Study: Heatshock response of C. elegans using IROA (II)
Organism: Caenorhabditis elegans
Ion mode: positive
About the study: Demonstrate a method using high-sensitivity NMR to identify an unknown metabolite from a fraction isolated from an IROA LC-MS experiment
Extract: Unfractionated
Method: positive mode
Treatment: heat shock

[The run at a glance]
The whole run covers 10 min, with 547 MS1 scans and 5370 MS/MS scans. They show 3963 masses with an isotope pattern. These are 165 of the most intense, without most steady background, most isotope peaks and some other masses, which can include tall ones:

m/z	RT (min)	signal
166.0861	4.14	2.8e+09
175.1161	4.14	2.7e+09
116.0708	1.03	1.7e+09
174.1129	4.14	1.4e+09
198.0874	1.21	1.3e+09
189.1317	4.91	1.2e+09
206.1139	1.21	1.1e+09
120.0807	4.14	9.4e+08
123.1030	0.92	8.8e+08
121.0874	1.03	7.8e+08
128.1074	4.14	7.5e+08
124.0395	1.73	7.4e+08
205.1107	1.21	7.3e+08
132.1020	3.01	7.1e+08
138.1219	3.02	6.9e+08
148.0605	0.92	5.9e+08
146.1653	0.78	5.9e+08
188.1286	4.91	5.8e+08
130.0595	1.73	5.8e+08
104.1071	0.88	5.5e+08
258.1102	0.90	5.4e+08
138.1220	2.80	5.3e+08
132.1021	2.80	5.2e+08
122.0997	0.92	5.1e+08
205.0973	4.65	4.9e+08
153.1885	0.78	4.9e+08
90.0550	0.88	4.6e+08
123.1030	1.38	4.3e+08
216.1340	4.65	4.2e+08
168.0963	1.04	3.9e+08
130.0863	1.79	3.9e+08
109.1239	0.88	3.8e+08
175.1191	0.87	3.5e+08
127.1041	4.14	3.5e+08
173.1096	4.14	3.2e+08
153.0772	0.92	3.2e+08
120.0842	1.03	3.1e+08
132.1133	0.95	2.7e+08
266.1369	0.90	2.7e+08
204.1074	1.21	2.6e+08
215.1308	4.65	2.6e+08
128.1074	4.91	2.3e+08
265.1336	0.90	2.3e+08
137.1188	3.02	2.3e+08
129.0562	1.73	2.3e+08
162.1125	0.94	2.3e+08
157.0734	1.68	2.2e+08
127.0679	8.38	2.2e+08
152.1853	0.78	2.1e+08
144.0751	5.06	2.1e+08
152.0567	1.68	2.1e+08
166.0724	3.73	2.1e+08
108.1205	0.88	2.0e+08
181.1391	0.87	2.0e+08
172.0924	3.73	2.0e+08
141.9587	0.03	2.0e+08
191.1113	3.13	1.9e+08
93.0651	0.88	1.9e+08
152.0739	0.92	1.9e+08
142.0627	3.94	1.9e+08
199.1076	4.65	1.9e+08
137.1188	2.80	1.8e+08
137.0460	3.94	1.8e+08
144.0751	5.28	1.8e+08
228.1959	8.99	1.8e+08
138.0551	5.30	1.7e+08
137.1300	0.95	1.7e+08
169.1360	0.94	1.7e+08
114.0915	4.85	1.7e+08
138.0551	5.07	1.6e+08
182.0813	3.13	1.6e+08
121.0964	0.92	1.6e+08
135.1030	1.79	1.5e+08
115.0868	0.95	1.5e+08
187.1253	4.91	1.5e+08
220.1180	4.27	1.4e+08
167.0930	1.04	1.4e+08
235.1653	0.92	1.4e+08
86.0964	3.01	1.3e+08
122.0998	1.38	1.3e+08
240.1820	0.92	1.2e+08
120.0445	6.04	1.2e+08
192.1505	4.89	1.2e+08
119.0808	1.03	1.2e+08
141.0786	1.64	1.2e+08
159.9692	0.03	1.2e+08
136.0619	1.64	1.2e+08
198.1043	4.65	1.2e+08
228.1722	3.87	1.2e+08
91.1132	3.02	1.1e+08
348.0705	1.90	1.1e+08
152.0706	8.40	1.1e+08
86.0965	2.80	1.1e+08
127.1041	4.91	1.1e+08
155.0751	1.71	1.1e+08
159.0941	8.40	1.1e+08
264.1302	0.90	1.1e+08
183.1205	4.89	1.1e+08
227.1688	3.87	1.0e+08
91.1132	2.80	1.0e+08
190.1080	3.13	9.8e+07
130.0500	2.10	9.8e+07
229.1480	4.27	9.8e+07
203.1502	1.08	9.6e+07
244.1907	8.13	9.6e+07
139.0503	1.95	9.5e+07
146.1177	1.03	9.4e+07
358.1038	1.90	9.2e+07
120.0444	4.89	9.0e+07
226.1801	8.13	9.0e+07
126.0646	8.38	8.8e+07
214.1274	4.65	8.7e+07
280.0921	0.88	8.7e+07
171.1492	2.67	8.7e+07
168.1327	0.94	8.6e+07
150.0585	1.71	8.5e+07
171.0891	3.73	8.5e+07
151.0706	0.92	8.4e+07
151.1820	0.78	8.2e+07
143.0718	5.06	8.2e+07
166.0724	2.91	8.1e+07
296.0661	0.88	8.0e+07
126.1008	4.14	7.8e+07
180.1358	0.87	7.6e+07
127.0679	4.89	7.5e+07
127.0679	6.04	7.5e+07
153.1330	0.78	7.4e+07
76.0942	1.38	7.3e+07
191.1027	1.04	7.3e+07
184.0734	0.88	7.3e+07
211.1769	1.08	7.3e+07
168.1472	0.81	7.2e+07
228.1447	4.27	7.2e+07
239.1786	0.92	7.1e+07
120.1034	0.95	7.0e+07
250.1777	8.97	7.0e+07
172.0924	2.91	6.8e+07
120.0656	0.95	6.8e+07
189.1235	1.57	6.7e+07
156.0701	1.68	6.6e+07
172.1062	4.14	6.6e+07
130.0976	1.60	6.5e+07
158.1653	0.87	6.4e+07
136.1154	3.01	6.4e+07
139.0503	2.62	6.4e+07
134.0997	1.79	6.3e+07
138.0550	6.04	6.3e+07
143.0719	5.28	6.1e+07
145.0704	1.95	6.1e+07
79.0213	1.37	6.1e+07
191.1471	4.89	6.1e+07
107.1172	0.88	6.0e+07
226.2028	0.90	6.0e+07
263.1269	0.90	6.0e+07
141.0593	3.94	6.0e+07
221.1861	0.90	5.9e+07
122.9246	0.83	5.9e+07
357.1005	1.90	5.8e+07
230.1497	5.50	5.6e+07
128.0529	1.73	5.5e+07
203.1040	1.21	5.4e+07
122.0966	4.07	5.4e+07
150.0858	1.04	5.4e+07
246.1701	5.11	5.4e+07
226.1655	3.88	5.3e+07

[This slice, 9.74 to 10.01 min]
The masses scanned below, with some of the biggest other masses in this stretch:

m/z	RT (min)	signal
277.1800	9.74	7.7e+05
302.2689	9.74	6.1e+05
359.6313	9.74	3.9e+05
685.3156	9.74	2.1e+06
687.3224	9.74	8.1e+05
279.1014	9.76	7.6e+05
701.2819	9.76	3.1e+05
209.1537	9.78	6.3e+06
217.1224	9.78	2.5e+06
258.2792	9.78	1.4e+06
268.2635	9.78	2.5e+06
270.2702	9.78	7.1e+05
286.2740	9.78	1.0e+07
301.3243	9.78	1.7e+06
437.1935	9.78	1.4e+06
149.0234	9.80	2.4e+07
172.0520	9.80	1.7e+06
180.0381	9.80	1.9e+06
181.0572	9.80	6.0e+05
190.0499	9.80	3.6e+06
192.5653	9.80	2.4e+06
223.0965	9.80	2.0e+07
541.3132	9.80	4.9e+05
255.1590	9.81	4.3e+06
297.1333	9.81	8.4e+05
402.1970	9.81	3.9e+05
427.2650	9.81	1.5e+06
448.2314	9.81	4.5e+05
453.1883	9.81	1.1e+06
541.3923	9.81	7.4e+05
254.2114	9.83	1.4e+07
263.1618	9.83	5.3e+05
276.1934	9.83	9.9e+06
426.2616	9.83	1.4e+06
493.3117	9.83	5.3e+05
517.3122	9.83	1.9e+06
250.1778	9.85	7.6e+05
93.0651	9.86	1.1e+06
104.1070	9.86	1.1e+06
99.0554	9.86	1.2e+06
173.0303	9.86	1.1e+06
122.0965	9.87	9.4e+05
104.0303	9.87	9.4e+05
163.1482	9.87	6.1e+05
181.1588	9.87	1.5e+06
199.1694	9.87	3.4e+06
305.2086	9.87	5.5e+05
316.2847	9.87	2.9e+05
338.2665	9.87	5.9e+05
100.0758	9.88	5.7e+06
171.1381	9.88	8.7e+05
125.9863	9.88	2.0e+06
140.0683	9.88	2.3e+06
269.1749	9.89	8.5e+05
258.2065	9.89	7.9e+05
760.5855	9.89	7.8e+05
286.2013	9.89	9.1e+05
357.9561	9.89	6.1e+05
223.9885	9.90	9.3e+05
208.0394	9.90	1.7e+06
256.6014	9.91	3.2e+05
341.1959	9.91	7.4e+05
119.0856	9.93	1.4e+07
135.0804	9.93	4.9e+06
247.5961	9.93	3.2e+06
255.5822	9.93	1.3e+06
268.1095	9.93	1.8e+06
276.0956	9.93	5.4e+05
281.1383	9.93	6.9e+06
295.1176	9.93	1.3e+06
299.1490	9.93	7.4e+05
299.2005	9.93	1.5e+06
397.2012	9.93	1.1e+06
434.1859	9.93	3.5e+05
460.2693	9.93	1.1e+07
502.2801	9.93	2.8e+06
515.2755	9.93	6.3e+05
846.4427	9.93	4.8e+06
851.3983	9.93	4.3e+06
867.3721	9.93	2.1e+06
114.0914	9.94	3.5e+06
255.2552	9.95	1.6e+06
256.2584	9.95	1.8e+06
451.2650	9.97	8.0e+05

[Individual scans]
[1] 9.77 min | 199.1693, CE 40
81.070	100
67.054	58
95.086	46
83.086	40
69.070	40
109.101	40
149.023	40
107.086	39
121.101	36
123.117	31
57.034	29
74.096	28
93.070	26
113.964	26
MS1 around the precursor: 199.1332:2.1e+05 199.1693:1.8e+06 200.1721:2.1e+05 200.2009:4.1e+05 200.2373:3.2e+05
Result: Ion formula C12H23O2+; adduct and structure open. Confidence 1.00.
Annotated peaks:
57.034 C3H5O+
67.054 C5H7+
69.070 C5H9+
81.070 C6H9+
83.086 C6H11+
93.070 C7H9+
95.086 C7H11+
107.086 C8H11+
109.101 C8H13+
121.101 C9H13+
123.117 C9H15+

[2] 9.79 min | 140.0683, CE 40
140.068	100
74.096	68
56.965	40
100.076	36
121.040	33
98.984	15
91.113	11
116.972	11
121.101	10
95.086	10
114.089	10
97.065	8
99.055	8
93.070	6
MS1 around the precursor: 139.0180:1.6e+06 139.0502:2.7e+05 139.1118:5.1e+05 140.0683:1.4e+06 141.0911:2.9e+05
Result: Ion formula C5H11NNaO2+; adduct and structure open. Another ion of the same compound would help confirm this. Some main peaks are unassigned, so the spectrum may be mixed.

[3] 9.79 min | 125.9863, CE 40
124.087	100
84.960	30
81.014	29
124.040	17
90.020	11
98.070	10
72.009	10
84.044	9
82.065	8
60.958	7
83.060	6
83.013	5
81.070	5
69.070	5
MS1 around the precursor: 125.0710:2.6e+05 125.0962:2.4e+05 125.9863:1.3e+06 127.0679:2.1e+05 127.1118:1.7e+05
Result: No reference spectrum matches. No formula scored well.

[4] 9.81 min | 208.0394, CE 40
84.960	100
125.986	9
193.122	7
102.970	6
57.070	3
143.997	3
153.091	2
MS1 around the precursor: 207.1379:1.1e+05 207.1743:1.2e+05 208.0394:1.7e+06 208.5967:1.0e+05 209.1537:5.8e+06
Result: Likely inorganic or metal-containing ion. Confidence 0.80.

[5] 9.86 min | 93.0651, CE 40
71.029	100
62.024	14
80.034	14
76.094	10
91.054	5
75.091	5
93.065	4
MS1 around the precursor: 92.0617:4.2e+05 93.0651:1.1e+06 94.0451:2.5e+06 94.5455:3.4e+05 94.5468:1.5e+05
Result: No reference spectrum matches. No formula scored well. Neutral losses: CH5N to 62.024.

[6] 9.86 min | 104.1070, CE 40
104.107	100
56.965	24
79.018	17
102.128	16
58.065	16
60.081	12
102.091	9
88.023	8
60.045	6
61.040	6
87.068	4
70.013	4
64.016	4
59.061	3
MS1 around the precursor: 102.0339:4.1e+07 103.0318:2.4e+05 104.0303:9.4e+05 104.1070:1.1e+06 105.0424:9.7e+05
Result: Best ion formula, uncertain: C5H14NO+. This spectrum alone may not be enough to confirm it. The spectrum may be mixed.

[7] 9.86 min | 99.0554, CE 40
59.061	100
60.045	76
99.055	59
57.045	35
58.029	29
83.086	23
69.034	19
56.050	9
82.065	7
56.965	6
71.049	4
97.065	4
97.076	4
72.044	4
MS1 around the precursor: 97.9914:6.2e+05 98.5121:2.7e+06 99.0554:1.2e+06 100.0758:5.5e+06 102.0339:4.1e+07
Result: C4H7N2O+; most likely C4H6N2O as [M+H]+. No structure assigned. Confidence 0.87. The spectrum may be mixed.
Annotated peaks:
56.050 C3H6N+
57.045 C2H5N2+
58.029 C2H4NO+
60.045 C2H6NO+
99.055 precursor

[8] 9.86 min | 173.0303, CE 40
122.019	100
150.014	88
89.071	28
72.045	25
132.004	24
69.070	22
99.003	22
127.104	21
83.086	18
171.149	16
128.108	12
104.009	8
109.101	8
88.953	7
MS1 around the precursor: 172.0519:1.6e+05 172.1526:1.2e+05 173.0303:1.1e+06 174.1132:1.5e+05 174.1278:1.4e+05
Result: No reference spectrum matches. No formula scored well.

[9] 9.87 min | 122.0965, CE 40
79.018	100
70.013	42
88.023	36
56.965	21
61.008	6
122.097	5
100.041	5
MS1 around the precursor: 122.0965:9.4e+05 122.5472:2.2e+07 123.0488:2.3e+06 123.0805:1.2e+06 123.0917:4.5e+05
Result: Best ion formula, uncertain: C8H12N+. This spectrum alone may not be enough to confirm it. Some main peaks are unassigned, so the spectrum may be mixed. The spectrum may be mixed.

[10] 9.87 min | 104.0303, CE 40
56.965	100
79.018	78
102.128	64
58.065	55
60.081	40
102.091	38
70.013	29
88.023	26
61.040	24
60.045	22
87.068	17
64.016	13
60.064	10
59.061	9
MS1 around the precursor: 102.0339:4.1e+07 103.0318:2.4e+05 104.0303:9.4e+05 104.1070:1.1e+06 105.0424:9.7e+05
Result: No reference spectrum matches. No formula scored well. The spectrum may be mixed.

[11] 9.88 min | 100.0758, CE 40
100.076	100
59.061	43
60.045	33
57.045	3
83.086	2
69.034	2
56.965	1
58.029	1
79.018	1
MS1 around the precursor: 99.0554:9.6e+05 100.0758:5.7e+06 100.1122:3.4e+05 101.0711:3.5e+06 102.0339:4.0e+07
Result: Ion formula C5H10NO+; adduct and structure open.

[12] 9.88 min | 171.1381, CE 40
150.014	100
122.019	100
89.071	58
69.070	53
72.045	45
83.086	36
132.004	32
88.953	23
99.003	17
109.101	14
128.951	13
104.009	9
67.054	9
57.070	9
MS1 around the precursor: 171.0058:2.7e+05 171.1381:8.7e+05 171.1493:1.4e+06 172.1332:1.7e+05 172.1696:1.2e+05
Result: C10H19O2+; most likely C10H18O2 as [M+H]+. No structure assigned. Some main peaks are unassigned, so the spectrum may be mixed. The spectrum may be mixed.

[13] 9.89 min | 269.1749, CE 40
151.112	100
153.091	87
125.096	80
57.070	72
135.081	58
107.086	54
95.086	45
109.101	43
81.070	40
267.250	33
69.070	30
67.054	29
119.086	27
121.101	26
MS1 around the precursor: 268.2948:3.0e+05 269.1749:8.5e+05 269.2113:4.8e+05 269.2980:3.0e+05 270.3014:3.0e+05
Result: C15H25O4+; most likely C15H24O4 as [M+H]+. No structure assigned. Confidence 0.92.
Annotated peaks:
57.070 C4H9+
67.054 C5H7+
69.070 C5H9+
81.070 C6H9+
95.086 C7H11+
107.086 C8H11+
109.101 C8H13+
119.086 C9H11+
121.101 C9H13+
125.096 C8H13O+
135.081 C9H11O+
151.112 C10H15O+
153.091 C9H13O2+

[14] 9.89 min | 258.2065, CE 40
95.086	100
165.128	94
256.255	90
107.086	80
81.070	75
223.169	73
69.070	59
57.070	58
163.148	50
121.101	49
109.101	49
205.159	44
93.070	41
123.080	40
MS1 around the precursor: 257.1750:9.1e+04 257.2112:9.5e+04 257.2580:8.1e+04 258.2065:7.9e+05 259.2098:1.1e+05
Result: Ion formula C14H28NO3+; adduct and structure open. Confidence 1.00.
Annotated peaks:
57.070 C4H9+
69.070 C5H9+
81.070 C6H9+
93.070 C7H9+
95.086 C7H11+
107.086 C8H11+
109.101 C8H13+
121.101 C9H13+
123.080 C8H11O+
163.148 C12H19+
165.128 C11H17O+
205.159 C14H21O+
223.169 C14H23O2+

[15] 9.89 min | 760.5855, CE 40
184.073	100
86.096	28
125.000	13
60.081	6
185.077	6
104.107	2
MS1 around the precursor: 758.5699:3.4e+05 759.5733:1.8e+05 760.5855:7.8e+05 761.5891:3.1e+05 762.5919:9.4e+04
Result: [M+H]+ of PC 34:1, C42H82NO8P (rule-based lipid annotation). Sum composition; the individual chains are not resolved.
Annotated peaks:
60.081 C3H10N+
86.096 C5H12N+
125.000 C2H6O4P+
184.073 C5H15NO4P+

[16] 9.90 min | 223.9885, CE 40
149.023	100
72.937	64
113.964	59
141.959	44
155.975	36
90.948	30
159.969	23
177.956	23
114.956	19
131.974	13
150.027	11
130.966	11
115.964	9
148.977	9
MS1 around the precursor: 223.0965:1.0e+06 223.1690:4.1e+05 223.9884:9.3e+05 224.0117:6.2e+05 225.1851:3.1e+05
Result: Likely inorganic or metal-containing ion. Confidence 0.65.

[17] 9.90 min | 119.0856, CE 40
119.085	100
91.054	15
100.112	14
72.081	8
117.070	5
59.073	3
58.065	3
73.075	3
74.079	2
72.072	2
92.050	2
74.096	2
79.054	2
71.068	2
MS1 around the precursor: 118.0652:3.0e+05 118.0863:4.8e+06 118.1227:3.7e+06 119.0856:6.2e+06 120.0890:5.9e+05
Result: Best ion formula, uncertain: C9H11+. May be an in-source fragment.

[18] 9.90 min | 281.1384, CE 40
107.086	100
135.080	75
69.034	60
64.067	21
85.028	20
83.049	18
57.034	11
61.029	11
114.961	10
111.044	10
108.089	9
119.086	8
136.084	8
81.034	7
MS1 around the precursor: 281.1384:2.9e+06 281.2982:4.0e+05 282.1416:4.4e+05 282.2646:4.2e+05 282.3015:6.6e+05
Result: Ion formula C15H21O5+; adduct and structure open. Confidence 1.00.
Annotated peaks:
57.034 C3H5O+
61.029 C2H5O2+
69.034 C4H5O+
81.034 C5H5O+
83.049 C5H7O+
85.028 C4H5O2+
107.086 C8H11+
111.044 C6H7O2+
119.086 C9H11+
135.080 C9H11O+
Ranked candidates for C15H22O6 [M+H-H2O]+:
Cc1ccc(C2OC(CO)C(O)C(C(O)CO)O2)cc1C (27%)
Cc1ccc(C2OCC(O)C(C(O)C(O)CO)O2)cc1C (9%)
Cc1ccc(C2OCC(O)C(C(O)C(O)CO)O2)c(C)c1 (7%)
not listed (57%)

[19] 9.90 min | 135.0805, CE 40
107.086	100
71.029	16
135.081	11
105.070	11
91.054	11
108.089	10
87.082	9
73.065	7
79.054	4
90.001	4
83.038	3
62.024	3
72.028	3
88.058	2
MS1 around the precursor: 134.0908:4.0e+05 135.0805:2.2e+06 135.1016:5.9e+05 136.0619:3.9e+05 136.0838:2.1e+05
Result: C9H11O+; most likely C9H10O as [M+H]+. No structure assigned. Confidence 0.95.
Annotated peaks:
79.054 C6H7+
91.054 C7H7+
105.070 C8H9+
107.086 C8H11+
135.081 precursor
Ranked candidates for C9H10O [M+H]+:
2,4-Dimethylbenzaldehyde, Cc1ccc(C=O)c(C)c1 (11%)
3,4-Dimethylbenzaldehyde, Cc1ccc(C=O)cc1C (9%)
3,5-Dimethylbenzaldehyde, Cc1cc(C)cc(C=O)c1 (5%)
2,3-Dimethylbenzaldehyde, Cc1cccc(C=O)c1C (4%)
not listed (71%)

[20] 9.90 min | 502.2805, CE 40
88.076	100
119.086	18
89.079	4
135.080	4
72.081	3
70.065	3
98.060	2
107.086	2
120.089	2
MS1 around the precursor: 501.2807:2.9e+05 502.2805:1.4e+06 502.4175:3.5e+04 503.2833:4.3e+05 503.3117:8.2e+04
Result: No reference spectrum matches. Ranked ion formulas (unconfirmed): C28H40NO7+ 0.79. Under C28H40NO7+: fragments: 135.080 C9H11O+, 119.086 C9H11+, 88.076 C4H10NO+.

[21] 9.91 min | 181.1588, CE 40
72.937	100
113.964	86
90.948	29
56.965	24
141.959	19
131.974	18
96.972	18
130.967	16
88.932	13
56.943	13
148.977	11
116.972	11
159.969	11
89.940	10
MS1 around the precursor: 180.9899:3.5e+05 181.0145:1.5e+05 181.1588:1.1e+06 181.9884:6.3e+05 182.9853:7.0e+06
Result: Ion formula C12H21O+; adduct and structure open. Another ion of the same compound would help confirm this. Some main peaks are unassigned, so the spectrum may be mixed.

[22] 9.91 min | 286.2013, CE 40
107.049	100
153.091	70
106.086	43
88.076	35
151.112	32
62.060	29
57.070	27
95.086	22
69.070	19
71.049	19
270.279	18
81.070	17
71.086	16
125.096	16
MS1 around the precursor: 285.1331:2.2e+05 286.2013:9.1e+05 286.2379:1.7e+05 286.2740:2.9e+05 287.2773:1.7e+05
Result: Best ion formula, uncertain: C15H28NO4+. Confidence 0.89.
Annotated peaks:
57.070 C4H9+
62.060 C2H8NO+
69.070 C5H9+
71.049 C4H7O+
71.086 C5H11+
81.070 C6H9+
88.076 C4H10NO+
95.086 C7H11+
106.086 C4H12NO2+
107.049 C7H7O+
125.096 C8H13O+
151.112 C10H15O+
153.091 C9H13O2+

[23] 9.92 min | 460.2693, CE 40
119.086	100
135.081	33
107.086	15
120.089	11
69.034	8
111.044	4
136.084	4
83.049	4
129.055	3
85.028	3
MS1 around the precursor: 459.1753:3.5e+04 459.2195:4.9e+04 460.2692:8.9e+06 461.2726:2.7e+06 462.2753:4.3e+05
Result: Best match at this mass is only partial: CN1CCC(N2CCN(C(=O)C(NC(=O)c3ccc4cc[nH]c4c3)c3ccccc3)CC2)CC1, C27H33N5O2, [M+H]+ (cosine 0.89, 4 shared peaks). Ranked ion formulas (unconfirmed): C26H38NO6+ 0.89. Under C26H38NO6+: assigned product ions: 135.081 C9H11O+, 119.086 C9H11+, 107.086 C8H11+, 69.034 C4H5O+.

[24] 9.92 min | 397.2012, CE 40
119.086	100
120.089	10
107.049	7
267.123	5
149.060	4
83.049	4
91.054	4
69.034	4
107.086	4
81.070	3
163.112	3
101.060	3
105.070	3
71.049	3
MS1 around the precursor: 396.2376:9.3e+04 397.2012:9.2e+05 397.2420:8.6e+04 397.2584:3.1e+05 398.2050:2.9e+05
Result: Ion formula C24H29O5+; adduct and structure open. Confidence 0.96.
Annotated peaks:
83.049 C5H7O+
107.049 C7H7O+
119.086 C9H11+
149.060 C9H9O2+
267.123 C14H19O5+

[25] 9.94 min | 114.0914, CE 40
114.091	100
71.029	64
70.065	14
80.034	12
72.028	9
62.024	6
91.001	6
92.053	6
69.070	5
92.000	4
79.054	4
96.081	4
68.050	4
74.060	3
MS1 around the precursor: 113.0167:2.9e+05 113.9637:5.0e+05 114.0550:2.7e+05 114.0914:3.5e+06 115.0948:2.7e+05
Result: C6H12NO+; most likely C6H11NO as [M+H]+. No structure assigned.

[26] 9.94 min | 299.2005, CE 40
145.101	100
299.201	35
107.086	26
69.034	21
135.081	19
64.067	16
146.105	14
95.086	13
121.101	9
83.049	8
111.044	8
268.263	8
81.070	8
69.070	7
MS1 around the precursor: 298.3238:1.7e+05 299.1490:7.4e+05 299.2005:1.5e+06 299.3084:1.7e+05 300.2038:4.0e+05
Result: Ion formula C20H27O2+; adduct and structure open. Confidence 0.97.
Annotated peaks:
69.034 C4H5O+
69.070 C5H9+
81.070 C6H9+
83.049 C5H7O+
95.086 C7H11+
107.086 C8H11+
111.044 C6H7O2+
121.101 C9H13+
135.081 C9H11O+
145.101 C11H13+
299.201 precursor

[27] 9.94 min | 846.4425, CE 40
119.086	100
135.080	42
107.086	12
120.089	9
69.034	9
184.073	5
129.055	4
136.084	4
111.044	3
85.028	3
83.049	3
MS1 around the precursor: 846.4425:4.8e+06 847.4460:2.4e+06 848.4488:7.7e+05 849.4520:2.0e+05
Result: Best ion formula, uncertain: C48H64NO12+. Another ion of the same compound would help confirm this. Confidence 0.71.
Annotated peaks:
69.034 C4H5O+
107.086 C8H11+
119.086 C9H11+
129.055 C6H9O3+
135.080 C9H11O+

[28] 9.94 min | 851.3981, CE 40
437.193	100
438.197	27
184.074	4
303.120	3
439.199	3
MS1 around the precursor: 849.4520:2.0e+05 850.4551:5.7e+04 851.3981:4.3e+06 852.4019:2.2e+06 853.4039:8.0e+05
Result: Comes out with scan 27, and the two masses fit one molecule, C48H60O12, as [M+NH4]+ there and [M+Na]+ here. That would make the ion C48H60NaO12+.
Annotated peaks:
437.193 C24H30NaO6+

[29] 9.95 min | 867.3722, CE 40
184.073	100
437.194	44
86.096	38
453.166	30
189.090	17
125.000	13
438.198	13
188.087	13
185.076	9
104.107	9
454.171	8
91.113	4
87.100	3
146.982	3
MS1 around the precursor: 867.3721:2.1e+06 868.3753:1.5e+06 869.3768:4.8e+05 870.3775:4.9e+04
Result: Appears at about the same time as scan 27, and the two masses fit one molecule, C48H60O12, as [M+NH4]+ there and [M+K]+ here. Going by this scan only: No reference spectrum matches. No formula scored well. Low-mass fragments fit 104.107 C5H14NO+, 86.096 C5H12N+.

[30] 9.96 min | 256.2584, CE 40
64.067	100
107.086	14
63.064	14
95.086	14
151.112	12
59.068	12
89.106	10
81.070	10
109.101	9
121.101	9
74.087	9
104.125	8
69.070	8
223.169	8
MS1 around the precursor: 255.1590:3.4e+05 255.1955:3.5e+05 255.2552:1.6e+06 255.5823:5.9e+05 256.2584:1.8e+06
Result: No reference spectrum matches. No formula scored well.

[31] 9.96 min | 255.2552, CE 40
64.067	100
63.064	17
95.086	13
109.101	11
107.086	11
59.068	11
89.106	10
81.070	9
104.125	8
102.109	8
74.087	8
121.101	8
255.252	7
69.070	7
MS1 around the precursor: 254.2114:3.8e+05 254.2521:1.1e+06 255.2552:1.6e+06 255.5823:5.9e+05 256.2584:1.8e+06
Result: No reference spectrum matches. No formula scored well.

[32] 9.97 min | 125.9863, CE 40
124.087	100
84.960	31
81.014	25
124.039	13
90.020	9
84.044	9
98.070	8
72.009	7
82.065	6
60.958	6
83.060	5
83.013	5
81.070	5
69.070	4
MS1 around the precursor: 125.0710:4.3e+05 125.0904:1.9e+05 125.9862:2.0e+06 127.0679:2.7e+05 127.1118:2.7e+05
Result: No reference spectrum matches. No formula scored well.

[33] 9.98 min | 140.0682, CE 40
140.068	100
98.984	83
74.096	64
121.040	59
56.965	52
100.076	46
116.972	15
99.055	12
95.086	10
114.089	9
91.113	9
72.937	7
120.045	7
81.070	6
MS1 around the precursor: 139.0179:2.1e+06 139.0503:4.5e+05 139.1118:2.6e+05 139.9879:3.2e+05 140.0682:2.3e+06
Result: Best ion formula, uncertain: C5H11NNaO2+. This spectrum alone may not be enough to confirm it. Some main peaks are unassigned, so the spectrum may be mixed.

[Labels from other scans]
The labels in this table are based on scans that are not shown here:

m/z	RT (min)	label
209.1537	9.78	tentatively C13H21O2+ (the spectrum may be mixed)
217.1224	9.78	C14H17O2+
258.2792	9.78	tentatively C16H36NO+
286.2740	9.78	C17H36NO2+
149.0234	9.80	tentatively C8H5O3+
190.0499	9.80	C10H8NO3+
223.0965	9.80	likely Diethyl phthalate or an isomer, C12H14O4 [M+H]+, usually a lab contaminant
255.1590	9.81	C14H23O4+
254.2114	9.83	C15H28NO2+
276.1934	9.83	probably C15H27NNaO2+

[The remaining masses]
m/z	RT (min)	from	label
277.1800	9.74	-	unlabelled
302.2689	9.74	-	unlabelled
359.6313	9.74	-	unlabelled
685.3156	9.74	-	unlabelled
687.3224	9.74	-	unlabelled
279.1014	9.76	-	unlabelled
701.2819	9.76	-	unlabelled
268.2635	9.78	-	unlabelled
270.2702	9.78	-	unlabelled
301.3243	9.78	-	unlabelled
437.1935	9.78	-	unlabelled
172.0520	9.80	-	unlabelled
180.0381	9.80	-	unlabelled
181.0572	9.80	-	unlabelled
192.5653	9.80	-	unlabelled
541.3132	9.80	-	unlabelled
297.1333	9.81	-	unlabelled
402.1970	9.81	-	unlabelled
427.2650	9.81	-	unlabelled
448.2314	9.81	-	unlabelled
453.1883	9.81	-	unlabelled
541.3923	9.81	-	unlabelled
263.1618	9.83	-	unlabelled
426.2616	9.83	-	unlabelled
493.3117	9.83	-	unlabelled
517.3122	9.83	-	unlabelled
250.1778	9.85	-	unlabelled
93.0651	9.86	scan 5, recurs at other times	unlabelled (perhaps background, or a peak's tail)
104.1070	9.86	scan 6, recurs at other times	tentatively C5H14NO+ (the spectrum may be mixed) (perhaps background, or a peak's tail)
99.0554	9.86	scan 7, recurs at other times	probably C4H6N2O [M+H]+ (the spectrum may be mixed) (perhaps background, or a peak's tail)
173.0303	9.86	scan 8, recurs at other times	unlabelled (perhaps background, or a peak's tail)
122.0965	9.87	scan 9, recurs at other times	tentatively C8H12N+ (the spectrum may be mixed) (perhaps background, or a peak's tail)
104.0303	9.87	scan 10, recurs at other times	unlabelled (perhaps background, or a peak's tail)
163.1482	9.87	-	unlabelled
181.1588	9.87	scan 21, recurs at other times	probably C12H21O+ (the spectrum may be mixed) (perhaps background, or a peak's tail)
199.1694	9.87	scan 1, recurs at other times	C12H23O2+ (perhaps background, or a peak's tail)
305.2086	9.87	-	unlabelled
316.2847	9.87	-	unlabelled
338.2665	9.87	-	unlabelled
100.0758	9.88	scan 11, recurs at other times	probably C5H10NO+ (perhaps background, or a peak's tail)
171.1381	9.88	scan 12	probably C10H18O2 [M+H]+ (the spectrum may be mixed)
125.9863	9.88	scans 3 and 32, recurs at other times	unlabelled (perhaps background, or a peak's tail)
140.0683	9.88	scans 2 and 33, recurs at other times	probably C5H11NNaO2+ (the spectrum may be mixed) (perhaps background, or a peak's tail)
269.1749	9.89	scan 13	probably C15H24O4 [M+H]+
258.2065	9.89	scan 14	C14H28NO3+
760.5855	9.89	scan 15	PC 34:1, C42H82NO8P [M+H]+
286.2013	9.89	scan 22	tentatively C15H28NO4+
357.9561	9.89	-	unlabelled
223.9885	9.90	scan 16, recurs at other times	probably an inorganic or metal-containing ion (perhaps background, or a peak's tail)
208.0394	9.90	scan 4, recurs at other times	probably an inorganic or metal-containing ion (perhaps background, or a peak's tail)
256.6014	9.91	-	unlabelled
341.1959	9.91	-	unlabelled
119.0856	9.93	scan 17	tentatively C9H11+
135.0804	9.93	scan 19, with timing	C9H11O+, probably an in-source fragment of the molecule that gives 846.4427 (tentatively C48H60O12)
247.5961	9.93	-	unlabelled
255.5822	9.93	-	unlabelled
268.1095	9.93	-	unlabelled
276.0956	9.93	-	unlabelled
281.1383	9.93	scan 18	C15H21O5+
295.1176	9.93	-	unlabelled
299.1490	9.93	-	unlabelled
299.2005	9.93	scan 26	C20H27O2+
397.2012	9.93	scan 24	C24H29O5+
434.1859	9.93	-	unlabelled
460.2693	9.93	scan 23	unlabelled
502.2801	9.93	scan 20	unlabelled
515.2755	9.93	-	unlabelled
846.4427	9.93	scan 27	tentatively C48H64NO12+, which with 851.3983, 867.3721 and 135.0804 fits [M+NH4]+ of C48H60O12
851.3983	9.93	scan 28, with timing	probably [M+Na]+ of the molecule that gives 846.4427 (tentatively C48H60O12)
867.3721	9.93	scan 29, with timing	probably [M+K]+ of the molecule that gives 846.4427 (tentatively C48H60O12)
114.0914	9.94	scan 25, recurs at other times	probably C6H11NO [M+H]+ (perhaps background, or a peak's tail)
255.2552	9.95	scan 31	unlabelled
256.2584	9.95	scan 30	unlabelled
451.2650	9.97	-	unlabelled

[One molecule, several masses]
- At 9.93 min, 4 masses probably come from one molecule, C48H60O12: 846.4427 [M+NH4]+, 851.3983 [M+Na]+, 867.3721 [M+K]+ and 135.0804 fragment.